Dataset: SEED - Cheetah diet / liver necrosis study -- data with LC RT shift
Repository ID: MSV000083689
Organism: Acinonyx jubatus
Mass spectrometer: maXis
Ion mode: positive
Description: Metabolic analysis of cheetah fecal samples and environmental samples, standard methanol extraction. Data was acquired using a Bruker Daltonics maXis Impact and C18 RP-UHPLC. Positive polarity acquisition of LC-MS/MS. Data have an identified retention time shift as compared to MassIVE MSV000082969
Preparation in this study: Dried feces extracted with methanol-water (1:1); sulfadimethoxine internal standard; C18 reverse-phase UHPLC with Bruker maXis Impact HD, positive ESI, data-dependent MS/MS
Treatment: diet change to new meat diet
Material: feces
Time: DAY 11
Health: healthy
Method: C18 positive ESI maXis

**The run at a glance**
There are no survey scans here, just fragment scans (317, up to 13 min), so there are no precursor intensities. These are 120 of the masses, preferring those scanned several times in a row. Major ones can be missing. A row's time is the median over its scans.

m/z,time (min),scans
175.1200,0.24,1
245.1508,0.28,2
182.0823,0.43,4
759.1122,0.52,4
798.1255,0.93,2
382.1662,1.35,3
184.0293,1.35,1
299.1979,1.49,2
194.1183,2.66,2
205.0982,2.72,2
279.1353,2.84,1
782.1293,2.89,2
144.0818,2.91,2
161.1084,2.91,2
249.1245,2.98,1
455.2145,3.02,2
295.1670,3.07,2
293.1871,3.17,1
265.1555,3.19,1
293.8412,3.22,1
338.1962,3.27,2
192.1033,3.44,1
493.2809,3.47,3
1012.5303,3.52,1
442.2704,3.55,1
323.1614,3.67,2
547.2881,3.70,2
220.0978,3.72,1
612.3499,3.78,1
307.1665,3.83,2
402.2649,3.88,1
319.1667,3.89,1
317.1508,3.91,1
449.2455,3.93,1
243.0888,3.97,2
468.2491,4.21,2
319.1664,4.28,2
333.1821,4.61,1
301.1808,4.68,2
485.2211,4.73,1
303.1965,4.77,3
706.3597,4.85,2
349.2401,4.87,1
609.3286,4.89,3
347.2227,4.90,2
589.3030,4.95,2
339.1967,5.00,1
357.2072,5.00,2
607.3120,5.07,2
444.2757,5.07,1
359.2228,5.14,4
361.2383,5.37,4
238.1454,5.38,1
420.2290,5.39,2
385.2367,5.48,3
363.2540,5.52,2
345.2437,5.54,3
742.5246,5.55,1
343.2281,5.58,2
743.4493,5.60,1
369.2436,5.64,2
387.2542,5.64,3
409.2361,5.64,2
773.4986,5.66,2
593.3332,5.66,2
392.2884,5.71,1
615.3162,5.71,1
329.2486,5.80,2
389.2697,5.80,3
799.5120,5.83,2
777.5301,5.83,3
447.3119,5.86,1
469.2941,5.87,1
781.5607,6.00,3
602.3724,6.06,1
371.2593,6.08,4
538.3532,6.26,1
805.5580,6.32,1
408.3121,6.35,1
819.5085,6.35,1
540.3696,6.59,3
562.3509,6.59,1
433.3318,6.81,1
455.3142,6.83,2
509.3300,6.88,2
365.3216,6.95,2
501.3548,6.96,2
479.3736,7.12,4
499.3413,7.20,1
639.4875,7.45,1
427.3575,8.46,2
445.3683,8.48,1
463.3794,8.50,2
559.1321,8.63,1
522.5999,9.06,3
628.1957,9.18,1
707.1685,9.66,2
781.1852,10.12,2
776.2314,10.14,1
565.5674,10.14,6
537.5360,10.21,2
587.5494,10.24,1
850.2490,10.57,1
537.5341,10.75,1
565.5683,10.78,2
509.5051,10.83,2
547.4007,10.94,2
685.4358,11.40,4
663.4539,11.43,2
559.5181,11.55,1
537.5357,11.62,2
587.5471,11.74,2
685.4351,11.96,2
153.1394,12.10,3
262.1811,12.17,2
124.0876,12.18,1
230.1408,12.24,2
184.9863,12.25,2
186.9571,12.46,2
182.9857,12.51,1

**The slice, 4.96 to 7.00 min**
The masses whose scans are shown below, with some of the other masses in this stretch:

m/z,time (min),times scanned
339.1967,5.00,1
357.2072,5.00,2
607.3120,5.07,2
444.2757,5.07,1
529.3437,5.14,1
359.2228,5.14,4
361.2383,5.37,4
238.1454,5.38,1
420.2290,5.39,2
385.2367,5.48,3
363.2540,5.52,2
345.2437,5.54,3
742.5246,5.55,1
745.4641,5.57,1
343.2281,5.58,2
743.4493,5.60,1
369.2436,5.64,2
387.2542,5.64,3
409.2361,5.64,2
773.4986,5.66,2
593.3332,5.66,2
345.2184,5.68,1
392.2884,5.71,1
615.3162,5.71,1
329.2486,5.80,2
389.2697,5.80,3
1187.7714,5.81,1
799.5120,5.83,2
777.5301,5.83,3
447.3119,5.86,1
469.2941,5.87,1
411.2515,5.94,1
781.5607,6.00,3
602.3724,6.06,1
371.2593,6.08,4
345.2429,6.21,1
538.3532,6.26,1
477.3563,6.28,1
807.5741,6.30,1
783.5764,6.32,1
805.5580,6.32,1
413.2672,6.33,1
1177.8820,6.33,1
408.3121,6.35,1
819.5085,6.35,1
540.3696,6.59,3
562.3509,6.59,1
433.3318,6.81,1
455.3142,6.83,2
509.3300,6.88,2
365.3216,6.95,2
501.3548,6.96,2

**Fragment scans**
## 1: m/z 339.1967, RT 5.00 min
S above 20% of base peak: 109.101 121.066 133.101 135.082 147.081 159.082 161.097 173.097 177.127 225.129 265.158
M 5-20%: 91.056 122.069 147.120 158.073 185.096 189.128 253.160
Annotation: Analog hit: 17alpha-Ethinylestradiol-3-methylether | C#CC1(O)CCC2C3CCc4cc(OC)ccc4C3CCC21C | [M+H]+ | delta +27.9949 | +CO. So [M+H]+ of C22H26O3. The formula is firmer than the structure.
Peak assignments: 265.158 = C19H21O+ (C3H6O2 lost); 225.129 = C16H17O+; 189.128 = C13H17O+; 185.096 = C13H13O+; 177.127 = C12H17O+; 173.097 = C12H13O+; 161.097 = C11H13O+; 159.082 = C11H11O+; 147.081 = C10H11O+; 135.082 = C9H11O+; 133.101 = C10H13+; 121.066 = C8H9O+; 109.101 = C8H13+; 91.056 = C7H7+

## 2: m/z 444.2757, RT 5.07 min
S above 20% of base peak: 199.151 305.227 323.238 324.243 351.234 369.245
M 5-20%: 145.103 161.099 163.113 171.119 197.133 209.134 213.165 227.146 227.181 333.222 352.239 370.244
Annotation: Losses from the precursor: C2H5NO2 to 369.245. Formula candidates: C26H38NO5+ 0.64. Assuming C26H38NO5+: fragment formulas: 370.244 C23H32NO3+, 369.245 C24H33O3+, 351.234 C24H31O2+, 333.222 C24H29O+, 323.238 C23H31O+, 305.227 C23H29+, 227.181 C17H23+, 227.146 C16H19O+, 213.165 C16H21+, 209.134 C16H17+, 199.151 C15H19+, 197.133 C15H17+, 171.119 C13H15+, 163.113 C11H15O+, 161.099 C11H13O+, 145.103 C11H13+.

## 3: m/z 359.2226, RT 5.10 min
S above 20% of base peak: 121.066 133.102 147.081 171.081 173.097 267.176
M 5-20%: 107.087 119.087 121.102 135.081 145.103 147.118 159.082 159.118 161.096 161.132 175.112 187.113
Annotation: Likely formula C22H30O4 ([M+H]+, ion C22H31O4+). Confidence 0.95. Class: Steroids and steroid derivatives.
Peak assignments: 267.176 = C19H23O+ (C3H8O3 lost); 187.113 = C13H15O+; 175.112 = C12H15O+; 173.097 = C12H13O+; 171.081 = C12H11O+; 161.132 = C12H17+; 161.096 = C11H13O+; 159.118 = C12H15+; 159.082 = C11H11O+; 147.118 = C11H15+; 147.081 = C10H11O+; 145.103 = C11H13+; 135.081 = C9H11O+; 133.102 = C10H13+; 121.102 = C9H13+; 121.066 = C8H9O+; 119.087 = C9H11+; 107.087 = C8H11+

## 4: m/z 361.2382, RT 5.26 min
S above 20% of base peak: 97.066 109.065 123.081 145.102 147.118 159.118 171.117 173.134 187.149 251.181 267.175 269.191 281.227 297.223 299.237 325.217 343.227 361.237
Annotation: Ion formula C22H33O4+; adduct and structure open. Confidence 1.00.
Peak assignments: 361.237 = C22H33O4+ precursor; 343.227 = C22H31O3+ (H2O lost); 325.217 = C22H29O2+ (2 H2O lost); 299.237 = C21H31O+ (CH2O3 lost); 297.223 = C21H29O+ (CH2O2 + H2O lost); 281.227 = C21H29+ (CH4O4 lost); 269.191 = C19H25O+ (C3H8O3 lost); 267.175 = C19H23O+; 251.181 = C19H23+; 187.149 = C14H19+; 173.134 = C13H17+; 171.117 = C13H15+; 159.118 = C12H15+; 147.118 = C11H15+; 145.102 = C11H13+; 123.081 = C8H11O+; 109.065 = C7H9O+; 97.066 = C6H9O+

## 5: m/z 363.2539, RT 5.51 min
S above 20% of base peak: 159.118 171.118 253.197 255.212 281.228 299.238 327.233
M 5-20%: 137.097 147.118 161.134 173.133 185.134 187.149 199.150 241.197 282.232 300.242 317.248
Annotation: Ion formula C22H35O4+; adduct and structure open. Confidence 0.99.
Peak assignments: 327.233 = C22H31O2+ (2 H2O lost); 317.248 = C21H33O2+ (CH2O2 lost); 299.238 = C21H31O+ (CH2O2 + H2O lost); 281.228 = C21H29+; 255.212 = C19H27+; 253.197 = C19H25+; 241.197 = C18H25+; 199.150 = C15H19+; 187.149 = C14H19+; 185.134 = C14H17+; 173.133 = C13H17+; 171.118 = C13H15+; 161.134 = C12H17+; 159.118 = C12H15+; 147.118 = C11H15+; 137.097 = C9H13O+

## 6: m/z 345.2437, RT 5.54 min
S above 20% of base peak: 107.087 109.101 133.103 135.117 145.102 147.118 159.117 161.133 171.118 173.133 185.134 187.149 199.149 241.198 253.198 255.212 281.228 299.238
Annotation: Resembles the [M+H-H2O]+ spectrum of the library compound (C=C1CCC2C(C)(C(=O)O)CCCC2(C)C1CCC(=CCO)CO, m/z 319.2268); the precursor differs by +C2H2. Ion formula C22H33O3+. The link is tentative.
Peak assignments: 299.238 = C21H31O+ (CH2O2 lost); 281.228 = C21H29+ (CH2O2 + H2O lost); 255.212 = C19H27+ (C3H6O3 lost); 241.198 = C18H25+; 199.149 = C15H19+; 187.149 = C14H19+; 185.134 = C14H17+; 173.133 = C13H17+; 171.118 = C13H15+; 161.133 = C12H17+; 159.117 = C12H15+; 147.118 = C11H15+; 145.102 = C11H13+; 135.117 = C10H15+; 133.103 = C10H13+; 109.101 = C8H13+; 107.087 = C8H11+

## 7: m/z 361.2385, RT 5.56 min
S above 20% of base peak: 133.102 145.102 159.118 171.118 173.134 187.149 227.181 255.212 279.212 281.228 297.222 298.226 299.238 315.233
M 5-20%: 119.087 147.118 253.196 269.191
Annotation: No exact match. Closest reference: 7beta,18-Dihydroxykaurenolide, C=C1CC23CC1CCC2C1(C)CCCC2(CO)C(=O)OC(C21)C3O ([M+H]+ 333.2060), shifted by +28.0313 (+C2H4). Formula C22H32O4, [M+H]+. The formula is firmer than the structure.
Peak assignments: 315.233 = C21H31O2+ (CH2O2 lost); 297.222 = C21H29O+ (CH2O2 + H2O lost); 279.212 = C21H27+; 269.191 = C19H25O+ (C3H8O3 lost); 255.212 = C19H27+; 227.181 = C17H23+; 187.149 = C14H19+; 173.134 = C13H17+; 171.118 = C13H15+; 159.118 = C12H15+; 147.118 = C11H15+; 145.102 = C11H13+; 133.102 = C10H13+; 119.087 = C9H11+

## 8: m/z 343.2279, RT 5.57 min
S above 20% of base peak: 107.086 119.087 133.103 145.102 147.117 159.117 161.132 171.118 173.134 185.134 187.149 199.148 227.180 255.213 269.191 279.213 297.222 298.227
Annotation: Ion formula C22H31O3+; adduct and structure open. Confidence 1.00.
Peak assignments: 297.222 = C21H29O+ (CH2O2 lost); 279.213 = C21H27+ (CH2O2 + H2O lost); 269.191 = C19H25O+ (C3H6O2 lost); 255.213 = C19H27+ (C3H4O3 lost); 227.180 = C17H23+; 199.148 = C15H19+; 187.149 = C14H19+; 185.134 = C14H17+; 173.134 = C13H17+; 171.118 = C13H15+; 161.132 = C12H17+; 159.117 = C12H15+; 147.117 = C11H15+; 145.102 = C11H13+; 133.103 = C10H13+; 119.087 = C9H11+; 107.086 = C8H11+

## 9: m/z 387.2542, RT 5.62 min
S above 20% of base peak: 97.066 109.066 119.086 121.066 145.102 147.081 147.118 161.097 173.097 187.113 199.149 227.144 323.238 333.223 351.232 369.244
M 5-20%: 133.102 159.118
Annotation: Ion formula C24H35O4+; adduct and structure open. Confidence 1.00. Class: Steroids and steroid derivatives.
Peak assignments: 369.244 = C24H33O3+ (H2O lost); 351.232 = C24H31O2+ (2 H2O lost); 333.223 = C24H29O+ (3 H2O lost); 323.238 = C23H31O+ (CH2O2 + H2O lost); 227.144 = C16H19O+; 199.149 = C15H19+; 187.113 = C13H15O+; 173.097 = C12H13O+; 161.097 = C11H13O+; 159.118 = C12H15+; 147.118 = C11H15+; 147.081 = C10H11O+; 145.102 = C11H13+; 133.102 = C10H13+; 121.066 = C8H9O+; 119.086 = C9H11+; 109.066 = C7H9O+; 97.066 = C6H9O+

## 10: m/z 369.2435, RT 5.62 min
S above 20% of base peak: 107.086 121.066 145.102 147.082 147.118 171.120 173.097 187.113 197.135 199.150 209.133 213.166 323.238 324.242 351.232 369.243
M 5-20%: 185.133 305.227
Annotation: Ion formula C24H33O3+; adduct and structure open. Confidence 1.00.
Peak assignments: 369.243 = C24H33O3+ precursor; 351.232 = C24H31O2+ (H2O lost); 323.238 = C23H31O+ (CH2O2 lost); 305.227 = C23H29+ (CH2O2 + H2O lost); 213.166 = C16H21+; 209.133 = C16H17+; 199.150 = C15H19+; 197.135 = C15H17+; 187.113 = C13H15O+; 185.133 = C14H17+; 173.097 = C12H13O+; 147.118 = C11H15+; 147.082 = C10H11O+; 145.102 = C11H13+; 121.066 = C8H9O+; 107.086 = C8H11+

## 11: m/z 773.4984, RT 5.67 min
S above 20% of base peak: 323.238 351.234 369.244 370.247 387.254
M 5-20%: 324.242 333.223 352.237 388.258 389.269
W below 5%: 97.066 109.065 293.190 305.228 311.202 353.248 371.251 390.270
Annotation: Ion formula C48H69O8+; adduct and structure open. Confidence 0.93.
Peak assignments: 389.269 = C24H37O4+; 387.254 = C24H35O4+; 369.244 = C24H33O3+; 351.234 = C24H31O2+; 333.223 = C24H29O+; 323.238 = C23H31O+

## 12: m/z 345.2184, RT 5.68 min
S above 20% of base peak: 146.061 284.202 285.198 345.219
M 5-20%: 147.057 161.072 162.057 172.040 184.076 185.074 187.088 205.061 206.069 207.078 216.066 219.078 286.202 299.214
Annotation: Likely formula C20H28N2O3 ([M+H]+, ion C20H29N2O3+). Confidence 0.85.
Peak assignments: 345.219 = C20H29N2O3+ precursor; 299.214 = C19H27N2O+ (CH2O2 lost); 285.198 = C18H25N2O+ (C2H4O2 lost); 284.202 = C19H26NO+ (CH3NO2 lost); 219.078 = C11H11N2O3+; 216.066 = C12H10NO3+; 207.078 = C10H11N2O3+; 205.061 = C10H9N2O3+; 187.088 = C11H11N2O+; 185.074 = C11H9N2O+; 184.076 = C12H10NO+; 172.040 = C10H6NO2+; 162.057 = C9H8NO2+; 161.072 = C9H9N2O+; 147.057 = C8H7N2O+; 146.061 = C9H8NO+

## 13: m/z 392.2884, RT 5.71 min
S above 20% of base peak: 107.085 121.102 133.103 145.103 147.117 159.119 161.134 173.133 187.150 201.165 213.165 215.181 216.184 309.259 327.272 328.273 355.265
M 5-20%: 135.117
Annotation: Likely 12-Ketolithocholic acid, CC(CCC(=O)O)C1CCC2C3CCC4CC(O)CCC4(C)C3CC(=O)C12C or a close isomer (C24H38O4, [M+H]+). The selected precursor is its M+1 isotope peak. Confidence 0.76.

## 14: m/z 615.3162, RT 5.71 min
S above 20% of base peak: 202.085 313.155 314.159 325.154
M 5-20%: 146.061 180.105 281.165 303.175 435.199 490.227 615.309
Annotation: [M+Na]+ of C33H44N4O6, probably Urobilinogen, CCC1=C(C)C(Cc2[nH]c(Cc3[nH]c(CC4NC(=O)C(C)=C4CC)c(C)c3CCC(=O)O)c(CCC(=O)O)c2C)NC1=O. Confidence 0.72. Class: Tetrapyrroles and derivatives.
Peak assignments: 146.061 = C9H8NO+
Ranked candidates for C33H44N4O6 [M+Na]+: 0.72 Urobilinogen, CCC1=C(C)C(Cc2[nH]c(Cc3[nH]c(CC4NC(=O)C(C)=C4CC)c(C)c3CCC(=O)O)c(CCC(=O)O)c2C)NC1=O; 0.08 CCC1=C(C)C(Cc2[nH]c(Cc3[nH]c(CC4NC(=O)C(CC)=C4C)c(C)c3CCC(=O)O)c(CCC(=O)O)c2C)NC1=O; 0.20 other

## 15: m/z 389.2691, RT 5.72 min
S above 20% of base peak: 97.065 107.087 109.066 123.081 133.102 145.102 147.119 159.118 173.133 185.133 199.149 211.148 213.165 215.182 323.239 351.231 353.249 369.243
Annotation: Likely formula C24H36O4 ([M+H]+, ion C24H37O4+). Confidence 0.91.
Peak assignments: 353.249 = C24H33O2+ (2 H2O lost); 323.239 = C23H31O+; 215.182 = C16H23+; 213.165 = C16H21+; 211.148 = C16H19+; 199.149 = C15H19+; 185.133 = C14H17+; 173.133 = C13H17+; 159.118 = C12H15+; 147.119 = C11H15+; 145.102 = C11H13+; 133.102 = C10H13+; 123.081 = C8H11O+; 109.066 = C7H9O+; 107.087 = C8H11+; 97.065 = C6H9O+
Ranked candidates for C24H36O4 [M+H]+: 0.25 12beta-Hydroxy-3-oxochol-4-en-24-oic Acid, CC(CCC(=O)O)C1CCC2C3CCC4=CC(=O)CCC4(C)C3CC(O)C12C; 0.07 CC12CCC(=O)C=C1CCC1C2CCC2(C)C(C(CO)CCC(=O)O)CCC12; 0.05 7alpha-hydroxy-3-oxochol-4-en-24-oate, CC(CCC(=O)O)C1CCC2C3C(O)CC4=CC(=O)CCC4(C)C3CCC12C; 0.05 3,6-Diketocholanic acid, CC(CCC(=O)O)C1CCC2C3CC(=O)C4CC(=O)CCC4(C)C3CCC12C; 0.58 other

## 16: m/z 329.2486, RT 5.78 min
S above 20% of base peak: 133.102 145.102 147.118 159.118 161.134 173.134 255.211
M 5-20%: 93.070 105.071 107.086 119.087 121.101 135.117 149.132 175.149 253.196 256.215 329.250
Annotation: Ion formula C22H33O2+; adduct and structure open. Confidence 1.00.
Peak assignments: 329.250 = C22H33O2+ precursor; 255.211 = C19H27+ (C3H6O2 lost); 253.196 = C19H25+ (C3H8O2 lost); 175.149 = C13H19+; 173.134 = C13H17+; 161.134 = C12H17+; 159.118 = C12H15+; 149.132 = C11H17+; 147.118 = C11H15+; 145.102 = C11H13+; 135.117 = C10H15+; 133.102 = C10H13+; 121.101 = C9H13+; 119.087 = C9H11+; 107.086 = C8H11+; 105.071 = C8H9+; 93.070 = C7H9+

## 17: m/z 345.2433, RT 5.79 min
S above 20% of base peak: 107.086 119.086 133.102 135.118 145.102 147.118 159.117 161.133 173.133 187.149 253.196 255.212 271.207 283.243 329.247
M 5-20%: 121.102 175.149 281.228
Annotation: Ion formula C22H33O3+; adduct and structure open. Confidence 0.99.
Peak assignments: 283.243 = C21H31+ (CH2O3 lost); 281.228 = C21H29+ (CH2O2 + H2O lost); 271.207 = C19H27O+ (C3H6O2 lost); 255.212 = C19H27+ (C3H6O3 lost); 253.196 = C19H25+ (C3H8O3 lost); 187.149 = C14H19+; 175.149 = C13H19+; 173.133 = C13H17+; 161.133 = C12H17+; 159.117 = C12H15+; 147.118 = C11H15+; 145.102 = C11H13+; 135.118 = C10H15+; 133.102 = C10H13+; 121.102 = C9H13+; 119.086 = C9H11+; 107.086 = C8H11+

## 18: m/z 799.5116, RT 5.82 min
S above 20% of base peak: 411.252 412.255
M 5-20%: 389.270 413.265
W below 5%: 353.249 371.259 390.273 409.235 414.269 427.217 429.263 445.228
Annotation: Comes out with scan 15, and together they fit one molecule, C24H36O4, as [M+H]+ there and [2M+Na]+ here. The ion is then C48H72NaO8+.
Peak assignments: 445.228 = C25H33O7+; 413.265 = C24H38NaO4+

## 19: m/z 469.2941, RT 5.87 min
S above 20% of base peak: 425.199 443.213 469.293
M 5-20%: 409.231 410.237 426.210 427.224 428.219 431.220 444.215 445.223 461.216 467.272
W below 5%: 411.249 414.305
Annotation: Best ion formula, uncertain: C27H42NaO5+. A better scan would help confirm this. Some main peaks are unassigned, so the spectrum may be mixed.

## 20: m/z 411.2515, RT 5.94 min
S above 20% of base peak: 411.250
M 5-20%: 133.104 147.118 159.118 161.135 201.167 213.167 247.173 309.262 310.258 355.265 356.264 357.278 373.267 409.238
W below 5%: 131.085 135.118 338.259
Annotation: Ion formula C24H36NaO4+; adduct and structure open. A better scan would help confirm this. Confidence 0.91.
Peak assignments: 411.250 = C24H36NaO4+ precursor; 309.262 = C23H33+; 247.173 = C16H23O2+; 213.167 = C16H21+; 201.167 = C15H21+; 161.135 = C12H17+; 159.118 = C12H15+; 147.118 = C11H15+; 135.118 = C10H15+; 133.104 = C10H13+

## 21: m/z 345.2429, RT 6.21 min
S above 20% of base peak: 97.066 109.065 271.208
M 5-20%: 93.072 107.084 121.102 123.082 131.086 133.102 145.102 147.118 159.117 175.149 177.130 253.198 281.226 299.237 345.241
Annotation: Tentatively 3-oxo-23,24-bisnor-4-cholenoate, CC(C(=O)O)C1CCC2C3CCC4=CC(=O)CCC4(C)C3CCC12C (C22H32O3, [M+H]+). Confidence 0.55. Class: Steroids and steroid derivatives.
Peak assignments: 345.241 = C22H33O3+ precursor; 299.237 = C21H31O+ (CH2O2 lost); 281.226 = C21H29+ (CH2O2 + H2O lost); 271.208 = C19H27O+ (C3H6O2 lost); 253.198 = C19H25+ (C3H8O3 lost); 177.130 = C12H17O+; 175.149 = C13H19+; 159.117 = C12H15+; 147.118 = C11H15+; 145.102 = C11H13+; 133.102 = C10H13+; 131.086 = C10H11+; 123.082 = C8H11O+; 121.102 = C9H13+; 109.065 = C7H9O+; 97.066 = C6H9O+; 93.072 = C7H9+
Ranked candidates for C22H32O3 [M+H]+: 0.55 3-oxo-23,24-bisnor-4-cholenoate, CC(C(=O)O)C1CCC2C3CCC4=CC(=O)CCC4(C)C3CCC12C; 0.06 CC(O)(C=O)C1CCC2C3CCC4=CC(=O)CCC4(C)C3CCC21C; 0.04 Testosterone propionate, CCC(=O)OC1CCC2C3CC=C4CC(=O)CCC4(C)C3CCC12C; 0.35 other

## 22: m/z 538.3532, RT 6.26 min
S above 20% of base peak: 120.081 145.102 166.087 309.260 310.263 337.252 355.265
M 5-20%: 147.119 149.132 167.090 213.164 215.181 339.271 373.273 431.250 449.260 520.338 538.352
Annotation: Likely formula C33H47NO5 ([M+H]+, ion C33H48NO5+). Confidence 0.91.
Peak assignments: 538.352 = C33H48NO5+ precursor; 373.273 = C24H37O3+; 355.265 = C24H35O2+; 339.271 = C24H35O+; 337.252 = C24H33O+; 309.260 = C23H33+; 215.181 = C16H23+; 213.164 = C16H21+; 166.087 = C9H12NO2+; 149.132 = C11H17+; 147.119 = C11H15+; 145.102 = C11H13+; 120.081 = C8H10N+
Ranked candidates for C33H47NO5 [M+H]+: 0.18 CC(CCC(=O)NC(Cc1ccccc1)C(=O)O)C1CCC2C3CCC4CC(O)CCC4(C)C3CC(=O)C12C (in silico); 0.82 other

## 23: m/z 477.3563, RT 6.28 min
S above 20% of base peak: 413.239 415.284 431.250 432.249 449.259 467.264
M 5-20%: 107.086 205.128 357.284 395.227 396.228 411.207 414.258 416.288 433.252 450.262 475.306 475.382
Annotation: Best ion formula, uncertain: C27H50NaO5+. Another ion of the same compound would help confirm this. Some main peaks are unassigned, so the spectrum may be mixed.

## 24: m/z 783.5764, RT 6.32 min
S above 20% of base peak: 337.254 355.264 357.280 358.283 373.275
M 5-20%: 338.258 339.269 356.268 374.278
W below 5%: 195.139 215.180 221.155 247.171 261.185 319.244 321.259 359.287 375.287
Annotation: Tentatively CC(CCC(=O)O)C1CCC2C3C(O)CC4CC(OC(=O)CCC(C)C5CCC6C7C(O)CC8CC(O)CCC8(C)C7CC(O)C56C)CCC4(C)C3CCC12C or a related isomer (C48H78O8, [M+H]+). Confidence 0.52.
Peak assignments: 373.275 = C24H37O3+; 357.280 = C24H37O2+; 355.264 = C24H35O2+; 339.269 = C24H35O+; 337.254 = C24H33O+
Ranked candidates for C48H78O8 [M+H]+: 0.38 CC(CCC(=O)O)C1CCC2C3C(O)CC4CC(OC(=O)CCC(C)C5CCC6C7C(O)CC8CC(O)CCC8(C)C7CC(O)C56C)CCC4(C)C3CCC12C; 0.10 CC(CCC(=O)OC1CCC2(C)C(C1)CC(O)C1C2CC(O)C2(C)C(C(C)CCC(=O)O)CCC12)C1CCC2C3CCC4CC(O)CCC4(C)C3CC(O)C12C; 0.07 CC(CCC(=O)OC1CCC2(C)C(C1)CC(O)C1C2CC(O)C2(C)C(C(C)CCC(=O)O)CCC12)C1CCC2C3C(O)CC4CC(O)CCC4(C)C3CCC12C; 0.45 other

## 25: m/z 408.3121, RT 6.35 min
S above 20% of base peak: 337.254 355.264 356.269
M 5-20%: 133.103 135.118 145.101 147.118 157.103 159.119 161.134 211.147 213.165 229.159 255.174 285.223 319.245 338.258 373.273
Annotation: Tentatively 7alpha-hydroxy-3-oxo-5beta-cholan-24-oate, CC(CCC(=O)O)C1CCC2C3C(O)CC4CC(=O)CCC4(C)C3CCC12C or a related isomer (C24H38O4, [M+NH4]+). Confidence 0.67.
Peak assignments: 373.273 = C24H37O3+ (H2O + NH3 lost); 355.264 = C24H35O2+ (2 H2O + NH3 lost); 337.254 = C24H33O+; 319.245 = C24H31+; 213.165 = C16H21+; 211.147 = C16H19+; 161.134 = C12H17+; 159.119 = C12H15+; 157.103 = C12H13+; 147.118 = C11H15+; 145.101 = C11H13+; 135.118 = C10H15+; 133.103 = C10H13+
Ranked candidates for C24H38O4 [M+NH4]+: 0.40 7alpha-hydroxy-3-oxo-5beta-cholan-24-oate, CC(CCC(=O)O)C1CCC2C3C(O)CC4CC(=O)CCC4(C)C3CCC12C; 0.24 12alpha-hydroxy-3-oxo-5beta-cholan-24-oate, CC(CCC(=O)O)C1CCC2C3CCC4CC(=O)CCC4(C)C3CC(O)C12C; 0.06 3beta-Hydroxy-11-oxo-5beta-cholan-24-oic Acid, CC(CCC(=O)O)C1CCC2C3CCC4CC(O)CCC4(C)C3C(=O)CC12C; 0.05 CC(CCC(=O)O)C1CCC2C3CC(=O)C4CC(O)CCC4(C)C3CCC12C; 0.25 other

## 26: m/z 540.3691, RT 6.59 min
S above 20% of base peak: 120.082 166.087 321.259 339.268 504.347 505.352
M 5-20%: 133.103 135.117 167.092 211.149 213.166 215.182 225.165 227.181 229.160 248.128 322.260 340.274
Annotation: Neutral formula C33H49NO5 ([M+H]+); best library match Phe-DCA, SMILES CC(CCC(=O)NC(Cc1ccccc1)C(=O)O)C1CCC2C3CCC4CC(O)CCC4(C)C3CC(O)C12C. Could also be Phenylalanine conjugated chenodeoxycholic acid (CC(CCC(=O)NC(Cc1ccccc1)C(=O)O)C1CCC2C3C(O)CC4CC(O)CCC4(C)C3CCC12C).
Peak assignments: 504.347 = C33H46NO3+ (2 H2O lost); 339.268 = C24H35O+; 321.259 = C24H33+; 248.128 = C14H18NO3+; 229.160 = C16H21O+; 227.181 = C17H23+; 225.165 = C17H21+; 215.182 = C16H23+; 213.166 = C16H21+; 211.149 = C16H19+; 166.087 = C9H12NO2+; 135.117 = C10H15+; 133.103 = C10H13+; 120.082 = C8H10N+

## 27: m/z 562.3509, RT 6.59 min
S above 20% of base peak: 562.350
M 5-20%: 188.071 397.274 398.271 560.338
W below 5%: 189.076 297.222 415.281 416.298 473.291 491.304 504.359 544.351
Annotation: Appears at about the same time as scan 26, and the two masses fit one molecule, C33H49NO5, as [M+H]+ there and [M+Na]+ here. The ion is then C33H49NNaO5+.
Peak assignments: 562.350 = C33H49NNaO5+ precursor; 415.281 = C24H40NaO4+

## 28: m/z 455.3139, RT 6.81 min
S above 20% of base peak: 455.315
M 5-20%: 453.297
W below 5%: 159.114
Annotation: Best ion formula, uncertain: C27H44NaO4+. A better scan would help confirm this.

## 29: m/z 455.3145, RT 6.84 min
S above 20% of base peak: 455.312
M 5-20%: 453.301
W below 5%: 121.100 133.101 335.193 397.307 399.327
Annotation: Best ion formula, uncertain: C27H44NaO4+. Confidence 0.56.
Peak assignments: 455.312 = C27H44NaO4+ precursor; 397.307 = C25H42NaO2+ (C2H2O2 lost)
Ranked candidates for C27H44O4 [M+Na]+: 0.11 CC(C)CCCC(C)C1CCC2C3=CC(O)C45CC(O)CCC4(C)C3(CCC21C)OO5; 0.89 other

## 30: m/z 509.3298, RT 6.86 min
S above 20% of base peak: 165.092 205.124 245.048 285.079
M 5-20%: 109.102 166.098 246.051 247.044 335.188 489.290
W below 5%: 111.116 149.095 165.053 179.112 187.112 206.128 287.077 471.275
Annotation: Likely formula C29H48O5S ([M+H]+, ion C29H49O5S+). Confidence 0.88.
Peak assignments: 285.079 = C13H17O5S+; 247.044 = C13H11O3S+; 205.124 = C13H17O2+; 165.092 = C10H13O2+; 109.102 = C8H13+
Ranked candidates for C29H48O5S [M+H]+: 0.10 Cc1c(C)c2c(c(C)c1OS(=O)(=O)O)CCC(C)(C=CCC(C)CCCC(C)CCCC(C)C)O2 (in silico); 0.90 other

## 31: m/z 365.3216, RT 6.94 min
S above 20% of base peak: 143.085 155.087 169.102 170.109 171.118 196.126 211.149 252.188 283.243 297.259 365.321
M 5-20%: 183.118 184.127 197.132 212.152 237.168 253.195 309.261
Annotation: Best ion formula, uncertain: C27H41+. Confidence 0.75.
Peak assignments: 365.321 = C27H41+ precursor; 309.261 = C23H33+ (C4H8 lost); 297.259 = C22H33+ (C5H8 lost); 283.243 = C21H31+ (C6H10 lost); 253.195 = C19H25+; 211.149 = C16H19+; 197.132 = C15H17+; 183.118 = C14H15+; 171.118 = C13H15+; 169.102 = C13H13+; 155.087 = C12H11+; 143.085 = C11H11+
Ranked candidates: 0.09 Cc1cc2c(c3c1C(C(C)CCCC(C)C)CC3)CCC1CC(O)CCC21C as [M+H-H2O]+; 0.05 Cc1c2c(cc3c1CCC1(C)C3CCC1C(C)CCCC(C)C)C=CCC2 as [M+H]+; 0.86 other

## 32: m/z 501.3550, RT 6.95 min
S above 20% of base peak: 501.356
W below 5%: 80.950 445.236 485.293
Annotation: Best ion formula, uncertain: C29H50NaO5+. A better scan would help confirm this.

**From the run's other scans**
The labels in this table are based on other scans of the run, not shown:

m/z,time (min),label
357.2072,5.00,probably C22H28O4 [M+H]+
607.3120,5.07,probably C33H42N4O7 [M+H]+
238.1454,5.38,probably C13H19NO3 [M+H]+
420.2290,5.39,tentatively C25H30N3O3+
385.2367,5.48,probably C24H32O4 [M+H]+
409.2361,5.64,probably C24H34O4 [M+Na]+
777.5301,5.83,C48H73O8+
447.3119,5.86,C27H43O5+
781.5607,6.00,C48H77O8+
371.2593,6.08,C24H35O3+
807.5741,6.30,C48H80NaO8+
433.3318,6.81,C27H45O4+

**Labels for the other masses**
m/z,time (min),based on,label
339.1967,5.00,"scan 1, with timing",probably [M+H-H2O]+ of the molecule that gives 357.2072 (C22H28O4)
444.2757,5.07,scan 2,not assigned
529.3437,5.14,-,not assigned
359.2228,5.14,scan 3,probably C22H30O4 [M+H]+
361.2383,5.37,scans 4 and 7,probably C22H32O4 [M+H]+
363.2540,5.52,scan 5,C22H35O4+
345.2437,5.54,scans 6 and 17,C22H33O3+
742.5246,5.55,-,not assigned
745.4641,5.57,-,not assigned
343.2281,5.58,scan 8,C22H31O3+
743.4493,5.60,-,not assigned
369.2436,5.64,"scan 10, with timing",probably [M+H-H2O]+ of the molecule that gives 409.2361 (C24H34O4)
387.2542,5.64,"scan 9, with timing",probably [M+H]+ of the molecule that gives 409.2361 (C24H34O4)
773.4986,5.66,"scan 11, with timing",probably [2M+H]+ of the molecule that gives 409.2361 (C24H34O4)
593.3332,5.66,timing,probably [M+H]+ of the molecule that gives 615.3162 (likely Urobilinogen)
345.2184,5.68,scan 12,probably C20H28N2O3 [M+H]+
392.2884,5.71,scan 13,perhaps an isotope peak of C24H39O4+
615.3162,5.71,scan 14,"likely Urobilinogen, C33H44N4O6 [M+Na]+"
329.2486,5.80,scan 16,C22H33O2+
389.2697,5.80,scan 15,probably C24H36O4 [M+H]+
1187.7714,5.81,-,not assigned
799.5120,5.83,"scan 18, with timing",probably [2M+Na]+ of the molecule that gives 389.2697 (C24H36O4)
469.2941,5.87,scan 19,tentatively C27H42NaO5+ (the spectrum may be mixed)
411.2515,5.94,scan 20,probably C24H36NaO4+
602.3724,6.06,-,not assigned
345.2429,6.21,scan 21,"tentatively 3-oxo-23,24-bisnor-4-cholenoate, C22H32O3 [M+H]+"
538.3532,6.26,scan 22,probably C33H47NO5 [M+H]+
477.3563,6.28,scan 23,tentatively C27H50NaO5+ (the spectrum may be mixed)
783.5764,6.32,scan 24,"tentatively CC(CCC(=O)O)C1CCC2C3C(O)CC4CC(OC(=O)CCC(C)C5CCC6C7C(O)CC8CC(O)CCC8(C)C7CC(O)C56C)CCC4(C)C3CCC12C or an isomer, C48H78O8 [M+H]+"
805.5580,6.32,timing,probably [M+Na]+ of the molecule that gives 783.5764 (C48H78O8)
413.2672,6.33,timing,probably [M+Na]+ of the molecule that gives 408.3121 (tentatively 7alpha-hydroxy-3-oxo-5beta-cholan-24-oate or an isomer)
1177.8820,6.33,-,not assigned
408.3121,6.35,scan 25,"tentatively 7alpha-hydroxy-3-oxo-5beta-cholan-24-oate or an isomer, C24H38O4 [M+NH4]+"
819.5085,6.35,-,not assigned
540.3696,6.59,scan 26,"putatively Phe-DCA or an isomer, C33H49NO5 [M+H]+"
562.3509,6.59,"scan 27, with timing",probably [M+Na]+ of the molecule that gives 540.3696 (putatively Phe-DCA or an isomer)
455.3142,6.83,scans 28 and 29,tentatively C27H44NaO4+
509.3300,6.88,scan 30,probably C29H48O5S [M+H]+
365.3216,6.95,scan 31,tentatively C27H41+
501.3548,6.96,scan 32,tentatively C29H50NaO5+

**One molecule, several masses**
- At 5.00 min, 2 masses probably come from one molecule, C22H28O4: 357.2072 [M+H]+ and 339.1967 [M+H-H2O]+.
- At 5.64 min, 4 masses probably come from one molecule, C24H34O4: 409.2361 [M+Na]+, 387.2542 [M+H]+, 369.2436 [M+H-H2O]+ and 773.4986 [2M+H]+.
- At 5.71 min, 2 masses probably come from one molecule, likely Urobilinogen (C33H44N4O6): 615.3162 [M+Na]+ and 593.3332 [M+H]+.
- At 5.80 min, 2 masses probably come from one molecule, C24H36O4: 389.2697 [M+H]+ and 799.5120 [2M+Na]+.
- At 6.32 min, 2 masses probably come from one molecule, tentatively CC(CCC(=O)O)C1CCC2C3C(O)CC4CC(OC(=O)CCC(C)C5CCC6C7C(O)CC8CC(O)CCC8(C)C7CC(O)C56C)CCC4(C)C3CCC12C or an isomer (C48H78O8): 783.5764 [M+H]+ and 805.5580 [M+Na]+.
- At 6.35 min, 2 masses probably come from one molecule, tentatively 7alpha-hydroxy-3-oxo-5beta-cholan-24-oate or an isomer (C24H38O4): 408.3121 [M+NH4]+ and 413.2672 [M+Na]+.
- At 6.59 min, 2 masses probably come from one molecule, putatively Phe-DCA or an isomer (C33H49NO5): 540.3696 [M+H]+ and 562.3509 [M+Na]+.